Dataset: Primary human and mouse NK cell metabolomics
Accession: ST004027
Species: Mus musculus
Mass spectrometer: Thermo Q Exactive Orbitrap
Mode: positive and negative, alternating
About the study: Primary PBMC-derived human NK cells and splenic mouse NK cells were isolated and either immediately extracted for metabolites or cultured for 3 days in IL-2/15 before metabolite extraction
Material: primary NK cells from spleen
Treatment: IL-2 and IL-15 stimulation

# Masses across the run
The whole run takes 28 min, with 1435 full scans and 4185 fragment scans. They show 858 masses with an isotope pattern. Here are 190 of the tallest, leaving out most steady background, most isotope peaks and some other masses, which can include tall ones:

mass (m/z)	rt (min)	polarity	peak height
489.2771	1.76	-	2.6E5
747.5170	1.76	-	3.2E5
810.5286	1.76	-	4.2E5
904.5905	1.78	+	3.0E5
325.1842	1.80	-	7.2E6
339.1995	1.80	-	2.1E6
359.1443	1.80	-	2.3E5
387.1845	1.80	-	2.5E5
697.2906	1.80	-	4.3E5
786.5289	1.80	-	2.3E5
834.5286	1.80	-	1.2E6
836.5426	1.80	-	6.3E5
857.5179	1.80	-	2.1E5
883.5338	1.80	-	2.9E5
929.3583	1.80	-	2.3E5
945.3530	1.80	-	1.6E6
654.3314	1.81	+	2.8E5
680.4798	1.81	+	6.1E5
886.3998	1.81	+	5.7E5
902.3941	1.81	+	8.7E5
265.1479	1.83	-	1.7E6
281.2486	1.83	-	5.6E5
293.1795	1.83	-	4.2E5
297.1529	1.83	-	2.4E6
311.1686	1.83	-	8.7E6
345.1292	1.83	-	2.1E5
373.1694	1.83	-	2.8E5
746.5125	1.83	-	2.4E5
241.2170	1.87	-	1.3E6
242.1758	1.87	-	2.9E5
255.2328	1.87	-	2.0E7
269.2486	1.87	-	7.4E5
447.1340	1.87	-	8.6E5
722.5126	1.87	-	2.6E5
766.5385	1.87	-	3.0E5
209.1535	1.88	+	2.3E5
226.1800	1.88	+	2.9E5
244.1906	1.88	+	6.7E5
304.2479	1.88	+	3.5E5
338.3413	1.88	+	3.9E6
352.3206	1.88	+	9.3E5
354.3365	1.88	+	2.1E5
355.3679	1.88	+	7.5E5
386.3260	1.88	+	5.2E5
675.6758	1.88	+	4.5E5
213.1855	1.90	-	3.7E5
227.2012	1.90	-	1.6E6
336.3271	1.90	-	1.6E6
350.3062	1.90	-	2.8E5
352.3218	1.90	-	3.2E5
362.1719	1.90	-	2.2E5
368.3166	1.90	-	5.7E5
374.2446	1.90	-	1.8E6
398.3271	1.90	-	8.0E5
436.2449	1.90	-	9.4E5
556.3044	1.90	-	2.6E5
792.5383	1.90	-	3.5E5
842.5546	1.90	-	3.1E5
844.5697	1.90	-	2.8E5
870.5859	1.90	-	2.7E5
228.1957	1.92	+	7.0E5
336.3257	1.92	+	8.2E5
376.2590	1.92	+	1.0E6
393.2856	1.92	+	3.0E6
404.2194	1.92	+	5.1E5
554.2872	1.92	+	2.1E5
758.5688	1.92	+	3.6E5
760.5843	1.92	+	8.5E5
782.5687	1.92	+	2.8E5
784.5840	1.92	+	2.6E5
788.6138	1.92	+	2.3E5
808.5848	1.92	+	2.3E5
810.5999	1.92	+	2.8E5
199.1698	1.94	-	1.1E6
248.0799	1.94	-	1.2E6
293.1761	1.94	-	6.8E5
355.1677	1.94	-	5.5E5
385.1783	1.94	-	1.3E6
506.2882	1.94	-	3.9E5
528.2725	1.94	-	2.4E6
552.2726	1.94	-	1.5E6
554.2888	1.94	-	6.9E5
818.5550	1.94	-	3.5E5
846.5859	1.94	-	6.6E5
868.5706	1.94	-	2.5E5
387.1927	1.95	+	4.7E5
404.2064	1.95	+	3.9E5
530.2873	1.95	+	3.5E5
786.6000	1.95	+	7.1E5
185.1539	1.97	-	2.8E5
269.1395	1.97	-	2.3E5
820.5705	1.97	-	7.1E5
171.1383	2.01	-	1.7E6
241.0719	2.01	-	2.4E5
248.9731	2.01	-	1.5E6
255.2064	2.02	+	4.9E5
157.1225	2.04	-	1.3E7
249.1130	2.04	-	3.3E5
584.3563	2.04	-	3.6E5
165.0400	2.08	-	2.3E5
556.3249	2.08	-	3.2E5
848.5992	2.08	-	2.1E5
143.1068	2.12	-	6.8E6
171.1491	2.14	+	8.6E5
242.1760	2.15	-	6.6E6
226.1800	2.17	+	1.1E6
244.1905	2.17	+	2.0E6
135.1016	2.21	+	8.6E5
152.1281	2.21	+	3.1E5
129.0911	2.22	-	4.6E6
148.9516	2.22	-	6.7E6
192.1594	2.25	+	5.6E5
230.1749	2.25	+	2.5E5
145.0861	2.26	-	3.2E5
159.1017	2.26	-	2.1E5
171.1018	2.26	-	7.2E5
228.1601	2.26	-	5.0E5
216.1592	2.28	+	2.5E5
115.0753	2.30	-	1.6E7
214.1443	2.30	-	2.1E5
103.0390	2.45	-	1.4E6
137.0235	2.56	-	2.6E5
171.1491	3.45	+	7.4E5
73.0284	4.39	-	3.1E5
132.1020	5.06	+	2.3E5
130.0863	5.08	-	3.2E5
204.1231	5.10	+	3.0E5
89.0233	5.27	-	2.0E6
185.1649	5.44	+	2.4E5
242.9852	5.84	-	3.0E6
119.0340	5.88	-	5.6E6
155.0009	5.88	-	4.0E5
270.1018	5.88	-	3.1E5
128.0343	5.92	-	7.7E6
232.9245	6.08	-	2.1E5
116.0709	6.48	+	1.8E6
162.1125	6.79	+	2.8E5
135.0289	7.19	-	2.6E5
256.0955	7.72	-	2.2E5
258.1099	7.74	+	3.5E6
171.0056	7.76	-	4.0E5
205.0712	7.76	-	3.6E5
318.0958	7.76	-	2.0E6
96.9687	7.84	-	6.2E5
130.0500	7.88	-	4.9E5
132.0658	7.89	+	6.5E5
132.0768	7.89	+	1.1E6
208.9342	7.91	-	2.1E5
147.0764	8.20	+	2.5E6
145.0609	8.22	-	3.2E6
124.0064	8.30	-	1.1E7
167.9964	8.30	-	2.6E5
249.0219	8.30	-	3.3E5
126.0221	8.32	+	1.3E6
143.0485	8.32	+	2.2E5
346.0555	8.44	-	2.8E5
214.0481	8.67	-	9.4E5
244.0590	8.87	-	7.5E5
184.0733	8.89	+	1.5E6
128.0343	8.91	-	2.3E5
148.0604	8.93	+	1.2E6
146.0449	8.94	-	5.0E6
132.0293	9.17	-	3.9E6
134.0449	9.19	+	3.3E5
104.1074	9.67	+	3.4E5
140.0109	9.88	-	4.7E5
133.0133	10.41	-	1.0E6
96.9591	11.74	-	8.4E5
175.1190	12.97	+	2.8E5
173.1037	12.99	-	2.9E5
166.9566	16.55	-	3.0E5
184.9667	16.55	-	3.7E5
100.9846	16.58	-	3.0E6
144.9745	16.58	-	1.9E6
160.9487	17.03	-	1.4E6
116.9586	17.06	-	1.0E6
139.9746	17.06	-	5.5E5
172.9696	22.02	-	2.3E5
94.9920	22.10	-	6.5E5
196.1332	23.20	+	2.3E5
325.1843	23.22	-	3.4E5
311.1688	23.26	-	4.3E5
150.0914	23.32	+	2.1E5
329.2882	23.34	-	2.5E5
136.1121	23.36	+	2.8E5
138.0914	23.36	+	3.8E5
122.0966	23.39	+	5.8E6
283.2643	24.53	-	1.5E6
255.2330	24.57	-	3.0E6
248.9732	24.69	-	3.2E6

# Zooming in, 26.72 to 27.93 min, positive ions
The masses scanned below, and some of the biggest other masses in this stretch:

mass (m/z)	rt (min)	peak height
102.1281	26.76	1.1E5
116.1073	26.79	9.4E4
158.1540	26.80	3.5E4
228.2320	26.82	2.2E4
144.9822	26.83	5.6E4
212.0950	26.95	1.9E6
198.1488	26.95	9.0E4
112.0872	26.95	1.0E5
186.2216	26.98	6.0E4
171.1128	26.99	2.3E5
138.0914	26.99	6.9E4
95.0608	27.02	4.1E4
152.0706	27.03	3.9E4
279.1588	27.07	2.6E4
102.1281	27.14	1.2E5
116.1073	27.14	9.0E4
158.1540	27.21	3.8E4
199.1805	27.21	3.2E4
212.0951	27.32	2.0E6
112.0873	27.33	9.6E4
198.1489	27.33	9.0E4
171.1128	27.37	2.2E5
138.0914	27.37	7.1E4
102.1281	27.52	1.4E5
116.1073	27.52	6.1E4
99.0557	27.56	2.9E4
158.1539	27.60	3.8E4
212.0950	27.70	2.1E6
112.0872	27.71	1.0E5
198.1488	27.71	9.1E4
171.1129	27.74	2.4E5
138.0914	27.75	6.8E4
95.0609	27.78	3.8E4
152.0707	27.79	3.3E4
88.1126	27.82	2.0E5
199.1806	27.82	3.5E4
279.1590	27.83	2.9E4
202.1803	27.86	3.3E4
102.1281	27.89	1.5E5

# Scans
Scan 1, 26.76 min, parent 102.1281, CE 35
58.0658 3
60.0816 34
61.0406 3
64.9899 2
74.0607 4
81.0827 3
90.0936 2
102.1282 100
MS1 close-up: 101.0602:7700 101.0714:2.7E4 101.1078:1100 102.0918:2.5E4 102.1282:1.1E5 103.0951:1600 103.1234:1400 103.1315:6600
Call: Composition C6H16N+; not identified further. Likely class: Organonitrogen compounds. A better scan would help confirm this.
Fragment ions: m/z 58.0658 C3H8N+ (C3H8 lost) | m/z 60.0816 C3H10N+ (C3H6 lost) | m/z 102.1282 C6H16N+ precursor

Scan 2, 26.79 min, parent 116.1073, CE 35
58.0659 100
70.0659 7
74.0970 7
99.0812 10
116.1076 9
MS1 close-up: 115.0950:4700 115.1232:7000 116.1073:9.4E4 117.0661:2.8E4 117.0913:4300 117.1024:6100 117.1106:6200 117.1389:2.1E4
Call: Composition C6H14NO+; not identified further.
Fragment ions: m/z 58.0659 C3H8N+ (C3H6O lost) | m/z 70.0659 C4H8N+ (C2H6O lost) | m/z 74.0970 C4H12N+ (C2H2O lost) | m/z 99.0812 C6H11O+ (NH3 lost) | m/z 116.1076 C6H14NO+ precursor

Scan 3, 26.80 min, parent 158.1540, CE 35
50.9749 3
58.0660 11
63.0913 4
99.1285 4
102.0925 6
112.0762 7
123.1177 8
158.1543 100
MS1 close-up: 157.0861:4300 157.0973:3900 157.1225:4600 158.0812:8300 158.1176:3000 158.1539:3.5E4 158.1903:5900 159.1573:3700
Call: Composition C9H20NO+; not identified further.
Chance of each structure for C9H19NO [M+H]+: 2,2,6,6-Tetramethyl-4-piperidinol, CC1(C)CC(O)CC(C)(C)N1 0.11 | 4-(tert-butylamino)pentan-2-one, CC(=O)CC(C)NC(C)(C)C 0.05 | something else 0.84
Fragment ions: m/z 58.0660 C3H8N+ (C6H12O lost) | m/z 102.0925 C5H12NO+ (C4H8 lost) | m/z 123.1177 C9H15+ (H2O + NH3 lost) | m/z 158.1543 C9H20NO+ precursor

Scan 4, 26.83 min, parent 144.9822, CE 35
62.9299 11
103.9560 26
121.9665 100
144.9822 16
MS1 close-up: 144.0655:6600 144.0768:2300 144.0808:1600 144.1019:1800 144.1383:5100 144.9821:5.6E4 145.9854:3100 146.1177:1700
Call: Reads as inorganic or metal-containing ion.

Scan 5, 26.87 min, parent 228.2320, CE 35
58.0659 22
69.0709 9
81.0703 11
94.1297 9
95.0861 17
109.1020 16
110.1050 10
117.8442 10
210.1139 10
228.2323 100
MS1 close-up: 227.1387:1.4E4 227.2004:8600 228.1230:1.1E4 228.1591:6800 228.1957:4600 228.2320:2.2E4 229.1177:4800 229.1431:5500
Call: Best ion formula, uncertain: C14H30NO+. The spectrum may be mixed.
Fragment ions: m/z 58.0659 C3H8N+ (C11H22O lost) | m/z 69.0709 C5H9+ (C9H21NO lost) | m/z 81.0703 C6H9+ | m/z 95.0861 C7H11+ | m/z 109.1020 C8H13+ | m/z 228.2323 C14H30NO+ precursor

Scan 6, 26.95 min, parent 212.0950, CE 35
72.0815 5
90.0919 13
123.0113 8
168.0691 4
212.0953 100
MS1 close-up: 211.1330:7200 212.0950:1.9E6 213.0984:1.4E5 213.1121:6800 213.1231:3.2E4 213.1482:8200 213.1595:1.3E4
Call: Composition C7H18NO4S+; not identified further.
Fragment ions: m/z 72.0815 C4H10N+ (C3H8O4S lost) | m/z 90.0919 C4H12NO+ (C3H6O3S lost) | m/z 123.0113 C3H7O3S+ (C4H11NO lost) | m/z 168.0691 C5H14NO3S+ (C2H4O lost) | m/z 212.0953 C7H18NO4S+ precursor

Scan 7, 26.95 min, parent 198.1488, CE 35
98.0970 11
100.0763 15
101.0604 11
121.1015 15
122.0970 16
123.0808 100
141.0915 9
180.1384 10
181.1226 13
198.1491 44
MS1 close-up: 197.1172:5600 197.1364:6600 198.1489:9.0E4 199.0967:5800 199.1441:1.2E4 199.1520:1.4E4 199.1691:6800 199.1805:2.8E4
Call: Composition C11H20NO2+; not identified further.
Fragment ions: m/z 98.0970 C6H12N+ (C5H8O2 lost) | m/z 100.0763 C5H10NO+ (C6H10O lost) | m/z 101.0604 C5H9O2+ (C6H11N lost) | m/z 121.1015 C9H13+ (C2H7NO2 lost) | m/z 122.0970 C8H12N+ (C3H8O2 lost) | m/z 123.0808 C8H11O+ (C3H9NO lost) | m/z 141.0915 C8H13O2+ (C3H7N lost) | m/z 180.1384 C11H18NO+ (H2O lost) | m/z 181.1226 C11H17O2+ (NH3 lost) | m/z 198.1491 C11H20NO2+ precursor

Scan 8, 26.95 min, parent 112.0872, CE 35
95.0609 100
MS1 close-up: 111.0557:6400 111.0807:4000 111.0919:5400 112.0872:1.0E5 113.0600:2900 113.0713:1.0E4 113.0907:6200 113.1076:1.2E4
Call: [M+H]+ of C5H9N3: Histamine, NCCc1c[nH]cn1, or an isomer much like it.
Chance of each structure for C5H9N3 [M+H]+: Histamine, NCCc1c[nH]cn1 0.48 | something else 0.52
Fragment ions: m/z 95.0609 C5H7N2+ (NH3 lost)

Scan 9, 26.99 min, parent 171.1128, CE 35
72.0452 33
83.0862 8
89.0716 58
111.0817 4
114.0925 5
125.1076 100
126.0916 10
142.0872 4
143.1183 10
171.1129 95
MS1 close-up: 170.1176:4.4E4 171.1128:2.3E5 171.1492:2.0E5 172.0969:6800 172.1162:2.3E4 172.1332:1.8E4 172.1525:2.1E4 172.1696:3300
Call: Composition C8H15N2O2+; not identified further.
Fragment ions: m/z 72.0452 C3H6NO+ (C5H9NO lost) | m/z 83.0862 C6H11+ (C2H4N2O2 lost) | m/z 89.0716 C3H9N2O+ (C5H6O lost) | m/z 114.0925 C6H12NO+ (C2H3NO lost) | m/z 125.1076 C7H13N2+ (CH2O2 lost) | m/z 126.0916 C7H12NO+ (CH3NO lost) | m/z 143.1183 C7H15N2O+ (CO lost) | m/z 171.1129 C8H15N2O2+ precursor

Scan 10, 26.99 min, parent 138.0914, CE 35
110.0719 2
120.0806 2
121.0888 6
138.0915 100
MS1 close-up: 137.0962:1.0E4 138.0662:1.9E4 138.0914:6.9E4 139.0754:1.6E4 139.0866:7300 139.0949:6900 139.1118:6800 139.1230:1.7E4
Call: Composition C8H12NO+; not identified further.
Chance of each structure for C8H11NO [M+H]+: N-methyl-N-(2-methylphenyl)hydroxylamine, Cc1ccccc1N(C)O 0.12 | N,N-Dimethylaniline N-oxide, C[N+](C)([O-])c1ccccc1 0.05 | N-(2,6-dimethylphenyl)hydroxylamine, Cc1cccc(C)c1NO 0.04 | something else 0.79
Fragment ions: m/z 120.0806 C8H10N+ (H2O lost) | m/z 138.0915 C8H12NO+ precursor

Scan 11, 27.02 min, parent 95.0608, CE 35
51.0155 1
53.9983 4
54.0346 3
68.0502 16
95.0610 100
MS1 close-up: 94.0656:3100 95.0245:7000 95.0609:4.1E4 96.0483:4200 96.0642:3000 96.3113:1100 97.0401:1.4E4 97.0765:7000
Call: Ion C5H7N2+, likely [M+H]+ of C5H6N2; structure open.
Chance of each structure for C5H6N2 [M+H]+: 2-methylpyrazine, Cc1cnccn1 0.31 | something else 0.69
Fragment ions: m/z 54.0346 C3H4N+ (C2H3N lost) | m/z 68.0502 C4H6N+ (HCN lost) | m/z 95.0610 C5H7N2+ precursor

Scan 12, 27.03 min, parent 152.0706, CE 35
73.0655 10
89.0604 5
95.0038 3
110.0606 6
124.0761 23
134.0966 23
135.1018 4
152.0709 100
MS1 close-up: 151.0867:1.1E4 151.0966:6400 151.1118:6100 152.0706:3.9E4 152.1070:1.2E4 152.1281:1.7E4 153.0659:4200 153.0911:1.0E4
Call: Composition C8H10NO2+; not identified further.

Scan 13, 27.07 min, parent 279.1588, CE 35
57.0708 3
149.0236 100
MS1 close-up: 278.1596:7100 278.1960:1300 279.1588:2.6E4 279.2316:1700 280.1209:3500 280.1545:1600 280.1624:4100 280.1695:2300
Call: [M+H]+ of C16H22O4; a weak lead is Dibutyl phthalate, CCCCOC(=O)c1ccccc1C(=O)OCCCC or something close to it. Likely class: Benzene and substituted derivatives.
Chance of each structure for C16H22O4 [M+H]+: Dibutyl phthalate, CCCCOC(=O)c1ccccc1C(=O)OCCCC 0.41 | Diisobutyl phthalate, CC(C)COC(=O)c1ccccc1C(=O)OCC(C)C 0.10 | MEHP, CCCCC(CC)COC(=O)c1ccccc1C(=O)O 0.05 | something else 0.44
Fragment ions: m/z 149.0236 C8H5O3+ (C8H18O lost)

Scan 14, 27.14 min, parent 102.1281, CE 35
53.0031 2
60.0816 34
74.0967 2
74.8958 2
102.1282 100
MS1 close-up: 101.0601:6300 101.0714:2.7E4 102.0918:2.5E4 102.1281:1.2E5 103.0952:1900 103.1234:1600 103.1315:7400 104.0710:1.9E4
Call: Composition C6H16N+; not identified further.
Fragment ions: m/z 60.0816 C3H10N+ (C3H6 lost) | m/z 74.0967 C4H12N+ (C2H4 lost) | m/z 102.1282 C6H16N+ precursor

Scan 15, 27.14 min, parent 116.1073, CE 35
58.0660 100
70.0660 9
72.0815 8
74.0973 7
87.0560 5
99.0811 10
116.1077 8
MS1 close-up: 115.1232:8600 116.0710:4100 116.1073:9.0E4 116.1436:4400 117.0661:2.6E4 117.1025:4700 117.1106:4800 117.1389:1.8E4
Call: Composition C6H14NO+; not identified further.
Fragment ions: m/z 58.0660 C3H8N+ (C3H6O lost) | m/z 70.0660 C4H8N+ (C2H6O lost) | m/z 72.0815 C4H10N+ (C2H4O lost) | m/z 74.0973 C4H12N+ (C2H2O lost) | m/z 99.0811 C6H11O+ (NH3 lost) | m/z 116.1077 C6H14NO+ precursor

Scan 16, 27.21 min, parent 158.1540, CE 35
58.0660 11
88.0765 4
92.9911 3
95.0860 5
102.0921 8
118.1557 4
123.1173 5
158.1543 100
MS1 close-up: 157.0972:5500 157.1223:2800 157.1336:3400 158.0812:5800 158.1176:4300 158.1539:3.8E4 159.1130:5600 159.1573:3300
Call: Composition C9H20NO+; not identified further.
Chance of each structure for C9H19NO [M+H]+: 2,2,6,6-Tetramethyl-4-piperidinol, CC1(C)CC(O)CC(C)(C)N1 0.28 | something else 0.72
Fragment ions: m/z 58.0660 C3H8N+ (C6H12O lost) | m/z 88.0765 C4H10NO+ (C5H10 lost) | m/z 95.0860 C7H11+ | m/z 102.0921 C5H12NO+ (C4H8 lost) | m/z 123.1173 C9H15+ (H2O + NH3 lost) | m/z 158.1543 C9H20NO+ precursor

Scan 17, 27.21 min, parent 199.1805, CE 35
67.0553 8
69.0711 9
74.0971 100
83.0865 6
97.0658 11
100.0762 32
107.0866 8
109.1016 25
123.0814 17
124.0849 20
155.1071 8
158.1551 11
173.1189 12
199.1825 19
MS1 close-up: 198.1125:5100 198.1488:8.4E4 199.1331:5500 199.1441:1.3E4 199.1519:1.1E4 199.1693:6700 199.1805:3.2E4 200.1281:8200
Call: Composition C11H23N2O+; not identified further. Another ion of the same compound would help confirm this.
Fragment ions: m/z 67.0553 C5H7+ (C6H16N2O lost) | m/z 69.0711 C5H9+ (C6H14N2O lost) | m/z 74.0971 C4H12N+ (C7H11NO lost) | m/z 83.0865 C6H11+ (C5H12N2O lost) | m/z 97.0658 C6H9O+ (C5H14N2 lost) | m/z 100.0762 C5H10NO+ (C6H13N lost) | m/z 107.0866 C8H11+ | m/z 109.1016 C8H13+ (C3H10N2O lost) | m/z 158.1551 C9H20NO+ (C2H3N lost) | m/z 199.1825 C11H23N2O+ precursor

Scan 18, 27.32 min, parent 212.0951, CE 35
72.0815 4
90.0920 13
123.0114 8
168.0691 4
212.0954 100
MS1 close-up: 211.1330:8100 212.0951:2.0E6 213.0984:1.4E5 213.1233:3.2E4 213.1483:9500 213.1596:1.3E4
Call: Composition C7H18NO4S+; not identified further. Likely class: Organic sulfonic acids and derivatives.
Fragment ions: m/z 72.0815 C4H10N+ (C3H8O4S lost) | m/z 90.0920 C4H12NO+ (C3H6O3S lost) | m/z 123.0114 C3H7O3S+ (C4H11NO lost) | m/z 168.0691 C5H14NO3S+ (C2H4O lost) | m/z 212.0954 C7H18NO4S+ precursor

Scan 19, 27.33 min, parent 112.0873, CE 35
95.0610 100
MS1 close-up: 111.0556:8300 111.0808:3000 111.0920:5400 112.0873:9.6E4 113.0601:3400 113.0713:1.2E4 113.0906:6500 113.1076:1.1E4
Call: [M+H]+ of C5H9N3: Histamine, NCCc1c[nH]cn1, or an isomer much like it.
Chance of each structure for C5H9N3 [M+H]+: Histamine, NCCc1c[nH]cn1 0.48 | something else 0.52
Fragment ions: m/z 95.0610 C5H7N2+ (NH3 lost)

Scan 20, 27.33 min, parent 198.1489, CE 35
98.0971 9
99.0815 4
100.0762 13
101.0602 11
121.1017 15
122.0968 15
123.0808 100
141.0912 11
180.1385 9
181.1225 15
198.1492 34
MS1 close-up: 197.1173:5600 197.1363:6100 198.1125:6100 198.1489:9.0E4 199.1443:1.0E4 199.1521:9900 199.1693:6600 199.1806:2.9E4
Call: Composition C11H20NO2+; not identified further.
Fragment ions: m/z 98.0971 C6H12N+ (C5H8O2 lost) | m/z 100.0762 C5H10NO+ (C6H10O lost) | m/z 101.0602 C5H9O2+ (C6H11N lost) | m/z 121.1017 C9H13+ (C2H7NO2 lost) | m/z 122.0968 C8H12N+ (C3H8O2 lost) | m/z 123.0808 C8H11O+ (C3H9NO lost) | m/z 141.0912 C8H13O2+ (C3H7N lost) | m/z 180.1385 C11H18NO+ (H2O lost) | m/z 181.1225 C11H17O2+ (NH3 lost) | m/z 198.1492 C11H20NO2+ precursor

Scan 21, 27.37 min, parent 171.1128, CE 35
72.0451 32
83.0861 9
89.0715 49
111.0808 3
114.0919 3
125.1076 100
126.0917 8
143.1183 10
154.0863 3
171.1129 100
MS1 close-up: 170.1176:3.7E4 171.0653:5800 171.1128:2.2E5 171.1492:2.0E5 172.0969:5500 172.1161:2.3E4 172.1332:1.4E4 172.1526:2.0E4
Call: Composition C8H15N2O2+; not identified further.
Fragment ions: m/z 72.0451 C3H6NO+ (C5H9NO lost) | m/z 83.0861 C6H11+ (C2H4N2O2 lost) | m/z 89.0715 C3H9N2O+ (C5H6O lost) | m/z 125.1076 C7H13N2+ (CH2O2 lost) | m/z 126.0917 C7H12NO+ (CH3NO lost) | m/z 143.1183 C7H15N2O+ (CO lost) | m/z 171.1129 C8H15N2O2+ precursor

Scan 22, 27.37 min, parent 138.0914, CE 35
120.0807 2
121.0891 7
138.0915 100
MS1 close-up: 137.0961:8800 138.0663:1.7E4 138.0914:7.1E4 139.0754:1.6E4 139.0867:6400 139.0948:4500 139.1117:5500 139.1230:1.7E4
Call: Composition C8H12NO+; not identified further.
Chance of each structure: 2,4,6-Trimethylpyridine 1-oxide, Cc1cc(C)[n+]([O-])c(C)c1 as [M+H]+ 0.09 | 1-hydroxy-2,4,5-trimethylpyridin-1-ium, Cc1cc(C)[n+](O)cc1C as [M]+ 0.05 | 1-hydroxy-3,4,5-trimethylpyridin-1-ium, Cc1c[n+](O)cc(C)c1C as [M]+ 0.05 | something else 0.81
Fragment ions: m/z 120.0807 C8H10N+ (H2O lost) | m/z 138.0915 C8H12NO+ precursor

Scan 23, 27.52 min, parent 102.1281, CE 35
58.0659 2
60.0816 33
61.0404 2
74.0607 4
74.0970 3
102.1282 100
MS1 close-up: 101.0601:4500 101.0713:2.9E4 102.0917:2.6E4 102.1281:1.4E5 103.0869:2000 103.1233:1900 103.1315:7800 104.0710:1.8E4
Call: Composition C6H16N+; not identified further.
Fragment ions: m/z 58.0659 C3H8N+ (C3H8 lost) | m/z 60.0816 C3H10N+ (C3H6 lost) | m/z 74.0970 C4H12N+ (C2H4 lost) | m/z 102.1282 C6H16N+ precursor

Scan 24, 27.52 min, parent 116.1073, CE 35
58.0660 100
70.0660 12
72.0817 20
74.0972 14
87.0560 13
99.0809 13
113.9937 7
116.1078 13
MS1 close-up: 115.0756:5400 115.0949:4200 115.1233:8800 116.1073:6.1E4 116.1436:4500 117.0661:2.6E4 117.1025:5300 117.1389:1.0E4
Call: Composition C6H14NO+; not identified further.
Fragment ions: m/z 58.0660 C3H8N+ (C3H6O lost) | m/z 70.0660 C4H8N+ (C2H6O lost) | m/z 72.0817 C4H10N+ (C2H4O lost) | m/z 74.0972 C4H12N+ (C2H2O lost) | m/z 99.0809 C6H11O+ (NH3 lost) | m/z 116.1078 C6H14NO+ precursor

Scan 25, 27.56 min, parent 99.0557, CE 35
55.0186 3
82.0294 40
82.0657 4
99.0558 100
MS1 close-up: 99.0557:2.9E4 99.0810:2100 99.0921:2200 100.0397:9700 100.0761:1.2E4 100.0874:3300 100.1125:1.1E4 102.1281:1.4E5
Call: Ion C4H7N2O+, likely [M+H]+ of C4H6N2O; structure open.
Fragment ions: m/z 55.0186 C3H3O+ (CH4N2 lost) | m/z 82.0294 C4H4NO+ (NH3 lost) | m/z 99.0558 C4H7N2O+ precursor

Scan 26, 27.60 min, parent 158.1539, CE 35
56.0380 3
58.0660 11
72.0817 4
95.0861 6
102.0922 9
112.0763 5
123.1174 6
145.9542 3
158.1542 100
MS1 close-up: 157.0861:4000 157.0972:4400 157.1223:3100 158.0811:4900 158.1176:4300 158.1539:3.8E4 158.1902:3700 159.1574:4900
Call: Composition C9H20NO+; not identified further.
Fragment ions: m/z 58.0660 C3H8N+ (C6H12O lost) | m/z 72.0817 C4H10N+ (C5H10O lost) | m/z 95.0861 C7H11+ | m/z 102.0922 C5H12NO+ (C4H8 lost) | m/z 123.1174 C9H15+ (H2O + NH3 lost) | m/z 158.1542 C9H20NO+ precursor

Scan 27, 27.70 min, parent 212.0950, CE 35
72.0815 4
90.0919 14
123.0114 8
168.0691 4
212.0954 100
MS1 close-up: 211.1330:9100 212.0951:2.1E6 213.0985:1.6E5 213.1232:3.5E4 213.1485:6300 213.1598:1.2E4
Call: Composition C7H18NO4S+; not identified further.
Fragment ions: m/z 72.0815 C4H10N+ (C3H8O4S lost) | m/z 90.0919 C4H12NO+ (C3H6O3S lost) | m/z 123.0114 C3H7O3S+ (C4H11NO lost) | m/z 168.0691 C5H14NO3S+ (C2H4O lost) | m/z 212.0954 C7H18NO4S+ precursor

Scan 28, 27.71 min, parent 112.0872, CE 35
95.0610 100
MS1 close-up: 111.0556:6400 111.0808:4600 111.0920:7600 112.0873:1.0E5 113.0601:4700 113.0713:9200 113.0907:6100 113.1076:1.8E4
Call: [M+H]+ of C5H9N3: Histamine, NCCc1c[nH]cn1, or an isomer much like it. Likely class: Organonitrogen compounds.
Chance of each structure for C5H9N3 [M+H]+: Histamine, NCCc1c[nH]cn1 0.48 | something else 0.52
Fragment ions: m/z 95.0610 C5H7N2+ (NH3 lost)

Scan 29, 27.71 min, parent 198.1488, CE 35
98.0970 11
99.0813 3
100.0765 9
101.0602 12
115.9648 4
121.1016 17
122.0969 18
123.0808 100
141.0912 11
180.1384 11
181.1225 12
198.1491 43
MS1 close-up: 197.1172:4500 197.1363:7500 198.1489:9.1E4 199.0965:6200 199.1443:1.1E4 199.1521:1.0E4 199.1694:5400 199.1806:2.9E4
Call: Composition C11H20NO2+; not identified further.
Fragment ions: m/z 98.0970 C6H12N+ (C5H8O2 lost) | m/z 100.0765 C5H10NO+ (C6H10O lost) | m/z 101.0602 C5H9O2+ (C6H11N lost) | m/z 121.1016 C9H13+ (C2H7NO2 lost) | m/z 122.0969 C8H12N+ (C3H8O2 lost) | m/z 123.0808 C8H11O+ (C3H9NO lost) | m/z 141.0912 C8H13O2+ (C3H7N lost) | m/z 180.1384 C11H18NO+ (H2O lost) | m/z 181.1225 C11H17O2+ (NH3 lost) | m/z 198.1491 C11H20NO2+ precursor

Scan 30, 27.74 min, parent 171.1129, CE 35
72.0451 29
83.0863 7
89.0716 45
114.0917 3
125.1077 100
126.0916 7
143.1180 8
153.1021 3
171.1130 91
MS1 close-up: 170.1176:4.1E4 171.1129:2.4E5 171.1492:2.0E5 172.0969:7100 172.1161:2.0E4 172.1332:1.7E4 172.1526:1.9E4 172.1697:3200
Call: Composition C8H15N2O2+; not identified further.
Fragment ions: m/z 72.0451 C3H6NO+ (C5H9NO lost) | m/z 83.0863 C6H11+ (C2H4N2O2 lost) | m/z 89.0716 C3H9N2O+ (C5H6O lost) | m/z 125.1077 C7H13N2+ (CH2O2 lost) | m/z 126.0916 C7H12NO+ (CH3NO lost) | m/z 143.1180 C7H15N2O+ (CO lost) | m/z 171.1130 C8H15N2O2+ precursor

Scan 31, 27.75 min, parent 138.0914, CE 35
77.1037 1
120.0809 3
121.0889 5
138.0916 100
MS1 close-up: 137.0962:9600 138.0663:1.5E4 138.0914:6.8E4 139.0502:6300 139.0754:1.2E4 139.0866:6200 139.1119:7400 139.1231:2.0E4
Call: Composition C8H12NO+; not identified further.
Chance of each structure for C8H11NO [M+H]+: N-(2,6-dimethylphenyl)hydroxylamine, Cc1cccc(C)c1NO 0.08 | N-methyl-N-(2-methylphenyl)hydroxylamine, Cc1ccccc1N(C)O 0.05 | N,N-Dimethylaniline N-oxide, C[N+](C)([O-])c1ccccc1 0.05 | something else 0.82
Fragment ions: m/z 120.0809 C8H10N+ (H2O lost) | m/z 138.0916 C8H12NO+ precursor

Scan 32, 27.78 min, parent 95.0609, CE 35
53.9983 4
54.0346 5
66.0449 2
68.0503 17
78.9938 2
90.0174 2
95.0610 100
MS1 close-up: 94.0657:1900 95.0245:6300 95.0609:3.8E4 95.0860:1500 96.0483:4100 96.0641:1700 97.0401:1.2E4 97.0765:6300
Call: Composition C5H7N2+; not identified further.
Fragment ions: m/z 54.0346 C3H4N+ (C2H3N lost) | m/z 68.0503 C4H6N+ (HCN lost) | m/z 95.0610 C5H7N2+ precursor

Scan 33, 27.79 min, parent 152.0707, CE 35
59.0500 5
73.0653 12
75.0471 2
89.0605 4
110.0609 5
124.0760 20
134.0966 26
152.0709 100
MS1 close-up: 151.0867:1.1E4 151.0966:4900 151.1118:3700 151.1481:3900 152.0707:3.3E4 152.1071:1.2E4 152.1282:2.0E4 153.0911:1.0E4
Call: Composition C8H10NO2+; not identified further. The spectrum may be mixed.

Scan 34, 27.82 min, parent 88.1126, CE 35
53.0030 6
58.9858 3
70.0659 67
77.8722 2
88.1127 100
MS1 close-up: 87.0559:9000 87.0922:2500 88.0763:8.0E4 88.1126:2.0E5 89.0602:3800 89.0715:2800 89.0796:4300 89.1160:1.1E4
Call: Composition C5H14N+; not identified further.

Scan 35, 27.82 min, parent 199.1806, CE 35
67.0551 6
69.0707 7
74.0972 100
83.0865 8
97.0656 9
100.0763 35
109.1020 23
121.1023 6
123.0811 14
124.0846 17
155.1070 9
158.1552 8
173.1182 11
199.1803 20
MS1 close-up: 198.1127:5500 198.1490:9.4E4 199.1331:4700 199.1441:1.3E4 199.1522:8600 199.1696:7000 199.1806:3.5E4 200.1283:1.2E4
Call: Best ion formula, uncertain: C11H23N2O+. The spectrum may be mixed.
Chance of each structure for C11H22N2O [M+H]+: 3-cyclohexyl-1,1-diethylurea, CCN(CC)C(=O)NC1CCCCC1 0.24 | something else 0.76
Fragment ions: m/z 67.0551 C5H7+ (C6H16N2O lost) | m/z 69.0707 C5H9+ (C6H14N2O lost) | m/z 74.0972 C4H12N+ (C7H11NO lost) | m/z 83.0865 C6H11+ (C5H12N2O lost) | m/z 97.0656 C6H9O+ (C5H14N2 lost) | m/z 100.0763 C5H10NO+ (C6H13N lost) | m/z 109.1020 C8H13+ (C3H10N2O lost) | m/z 121.1023 C9H13+ | m/z 158.1552 C9H20NO+ (C2H3N lost) | m/z 199.1803 C11H23N2O+ precursor

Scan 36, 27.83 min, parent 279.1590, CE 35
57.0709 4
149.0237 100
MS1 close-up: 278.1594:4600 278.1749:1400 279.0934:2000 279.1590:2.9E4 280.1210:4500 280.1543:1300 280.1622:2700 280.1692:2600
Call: [M+H]+ of C16H22O4; a weak lead is Dibutyl phthalate, CCCCOC(=O)c1ccccc1C(=O)OCCCC or something close to it.
Chance of each structure for C16H22O4 [M+H]+: Dibutyl phthalate, CCCCOC(=O)c1ccccc1C(=O)OCCCC 0.41 | Diisobutyl phthalate, CC(C)COC(=O)c1ccccc1C(=O)OCC(C)C 0.11 | MEHP, CCCCC(CC)COC(=O)c1ccccc1C(=O)O 0.04 | something else 0.44
Fragment ions: m/z 57.0709 C4H9+ | m/z 149.0237 C8H5O3+ (C8H18O lost)

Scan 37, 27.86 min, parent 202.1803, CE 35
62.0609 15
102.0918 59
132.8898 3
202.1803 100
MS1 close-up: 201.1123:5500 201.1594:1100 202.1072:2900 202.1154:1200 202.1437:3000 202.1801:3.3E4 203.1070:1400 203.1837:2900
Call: Composition C11H24NO2+; not identified further.
Chance of each structure for C11H23NO2 [M+H]+: 4-Hydroxy-1-(2-hydroxyethyl)-2,2,6,6-tetramethylpiperidine, CC1(C)CC(O)CC(C)(C)N1CCO 0.47 | something else 0.53
Fragment ions: m/z 62.0609 C2H8NO+ (C9H16O lost) | m/z 102.0918 C5H12NO+ (C6H12O lost) | m/z 202.1803 C11H24NO2+ precursor

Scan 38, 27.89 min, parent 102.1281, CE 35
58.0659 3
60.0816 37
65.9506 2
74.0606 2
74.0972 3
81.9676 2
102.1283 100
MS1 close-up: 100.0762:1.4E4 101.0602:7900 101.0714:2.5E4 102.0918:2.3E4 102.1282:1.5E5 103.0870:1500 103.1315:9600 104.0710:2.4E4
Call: Composition C6H16N+; not identified further.
Fragment ions: m/z 58.0659 C3H8N+ (C3H8 lost) | m/z 60.0816 C3H10N+ (C3H6 lost) | m/z 74.0972 C4H12N+ (C2H4 lost) | m/z 102.1283 C6H16N+ precursor

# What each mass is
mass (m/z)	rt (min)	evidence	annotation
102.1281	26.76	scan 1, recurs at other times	probably C6H16N+ (perhaps background, or a peak's tail)
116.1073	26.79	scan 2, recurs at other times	C6H14NO+ (perhaps background, or a peak's tail)
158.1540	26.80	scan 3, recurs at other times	C9H20NO+ (perhaps background, or a peak's tail)
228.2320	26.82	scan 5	tentatively C14H30NO+ (the spectrum may be mixed)
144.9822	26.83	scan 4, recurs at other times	probably an inorganic or metal-containing ion (perhaps background, or a peak's tail)
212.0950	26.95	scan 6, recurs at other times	C7H18NO4S+ (perhaps background, or a peak's tail)
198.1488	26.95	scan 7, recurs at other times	C11H20NO2+ (perhaps background, or a peak's tail)
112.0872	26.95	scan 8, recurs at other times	Histamine or an isomer, C5H9N3 [M+H]+ (perhaps background, or a peak's tail)
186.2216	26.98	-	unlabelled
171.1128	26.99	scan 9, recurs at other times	C8H15N2O2+ (perhaps background, or a peak's tail)
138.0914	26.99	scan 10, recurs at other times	C8H12NO+ (perhaps background, or a peak's tail)
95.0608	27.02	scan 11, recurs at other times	probably C5H6N2 [M+H]+ (perhaps background, or a peak's tail)
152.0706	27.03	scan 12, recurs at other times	probably C8H10NO2+ (perhaps background, or a peak's tail)
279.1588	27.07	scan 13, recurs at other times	tentatively Dibutyl phthalate or an isomer, C16H22O4 [M+H]+, usually a lab contaminant (perhaps background, or a peak's tail)
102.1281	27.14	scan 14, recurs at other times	C6H16N+ (perhaps background, or a peak's tail)
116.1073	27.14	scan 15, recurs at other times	C6H14NO+ (perhaps background, or a peak's tail)
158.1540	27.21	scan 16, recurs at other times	C9H20NO+ (perhaps background, or a peak's tail)
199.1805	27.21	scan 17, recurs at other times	probably C11H23N2O+ (perhaps background, or a peak's tail)
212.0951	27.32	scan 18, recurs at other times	C7H18NO4S+ (perhaps background, or a peak's tail)
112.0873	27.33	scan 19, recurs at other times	Histamine or an isomer, C5H9N3 [M+H]+ (perhaps background, or a peak's tail)
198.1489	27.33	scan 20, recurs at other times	C11H20NO2+ (perhaps background, or a peak's tail)
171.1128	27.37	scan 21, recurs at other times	C8H15N2O2+ (perhaps background, or a peak's tail)
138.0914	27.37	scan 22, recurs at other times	C8H12NO+ (perhaps background, or a peak's tail)
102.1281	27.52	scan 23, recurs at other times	C6H16N+ (perhaps background, or a peak's tail)
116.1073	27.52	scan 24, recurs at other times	C6H14NO+ (perhaps background, or a peak's tail)
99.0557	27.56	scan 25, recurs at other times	probably C4H6N2O [M+H]+ (perhaps background, or a peak's tail)
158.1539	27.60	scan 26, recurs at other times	C9H20NO+ (perhaps background, or a peak's tail)
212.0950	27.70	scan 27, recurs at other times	C7H18NO4S+ (perhaps background, or a peak's tail)
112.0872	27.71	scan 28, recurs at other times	Histamine or an isomer, C5H9N3 [M+H]+ (perhaps background, or a peak's tail)
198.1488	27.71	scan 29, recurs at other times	C11H20NO2+ (perhaps background, or a peak's tail)
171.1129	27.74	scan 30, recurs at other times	C8H15N2O2+ (perhaps background, or a peak's tail)
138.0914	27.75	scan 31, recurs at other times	C8H12NO+ (perhaps background, or a peak's tail)
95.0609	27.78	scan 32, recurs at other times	C5H7N2+ (perhaps background, or a peak's tail)
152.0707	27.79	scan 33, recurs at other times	probably C8H10NO2+ (the spectrum may be mixed) (perhaps background, or a peak's tail)
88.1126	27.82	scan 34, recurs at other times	probably C5H14N+ (perhaps background, or a peak's tail)
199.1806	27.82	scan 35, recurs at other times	tentatively C11H23N2O+ (the spectrum may be mixed) (perhaps background, or a peak's tail)
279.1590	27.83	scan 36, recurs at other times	tentatively Dibutyl phthalate or an isomer, C16H22O4 [M+H]+, usually a lab contaminant (perhaps background, or a peak's tail)
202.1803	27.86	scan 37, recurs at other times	C11H24NO2+ (perhaps background, or a peak's tail)
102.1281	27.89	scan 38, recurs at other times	C6H16N+ (perhaps background, or a peak's tail)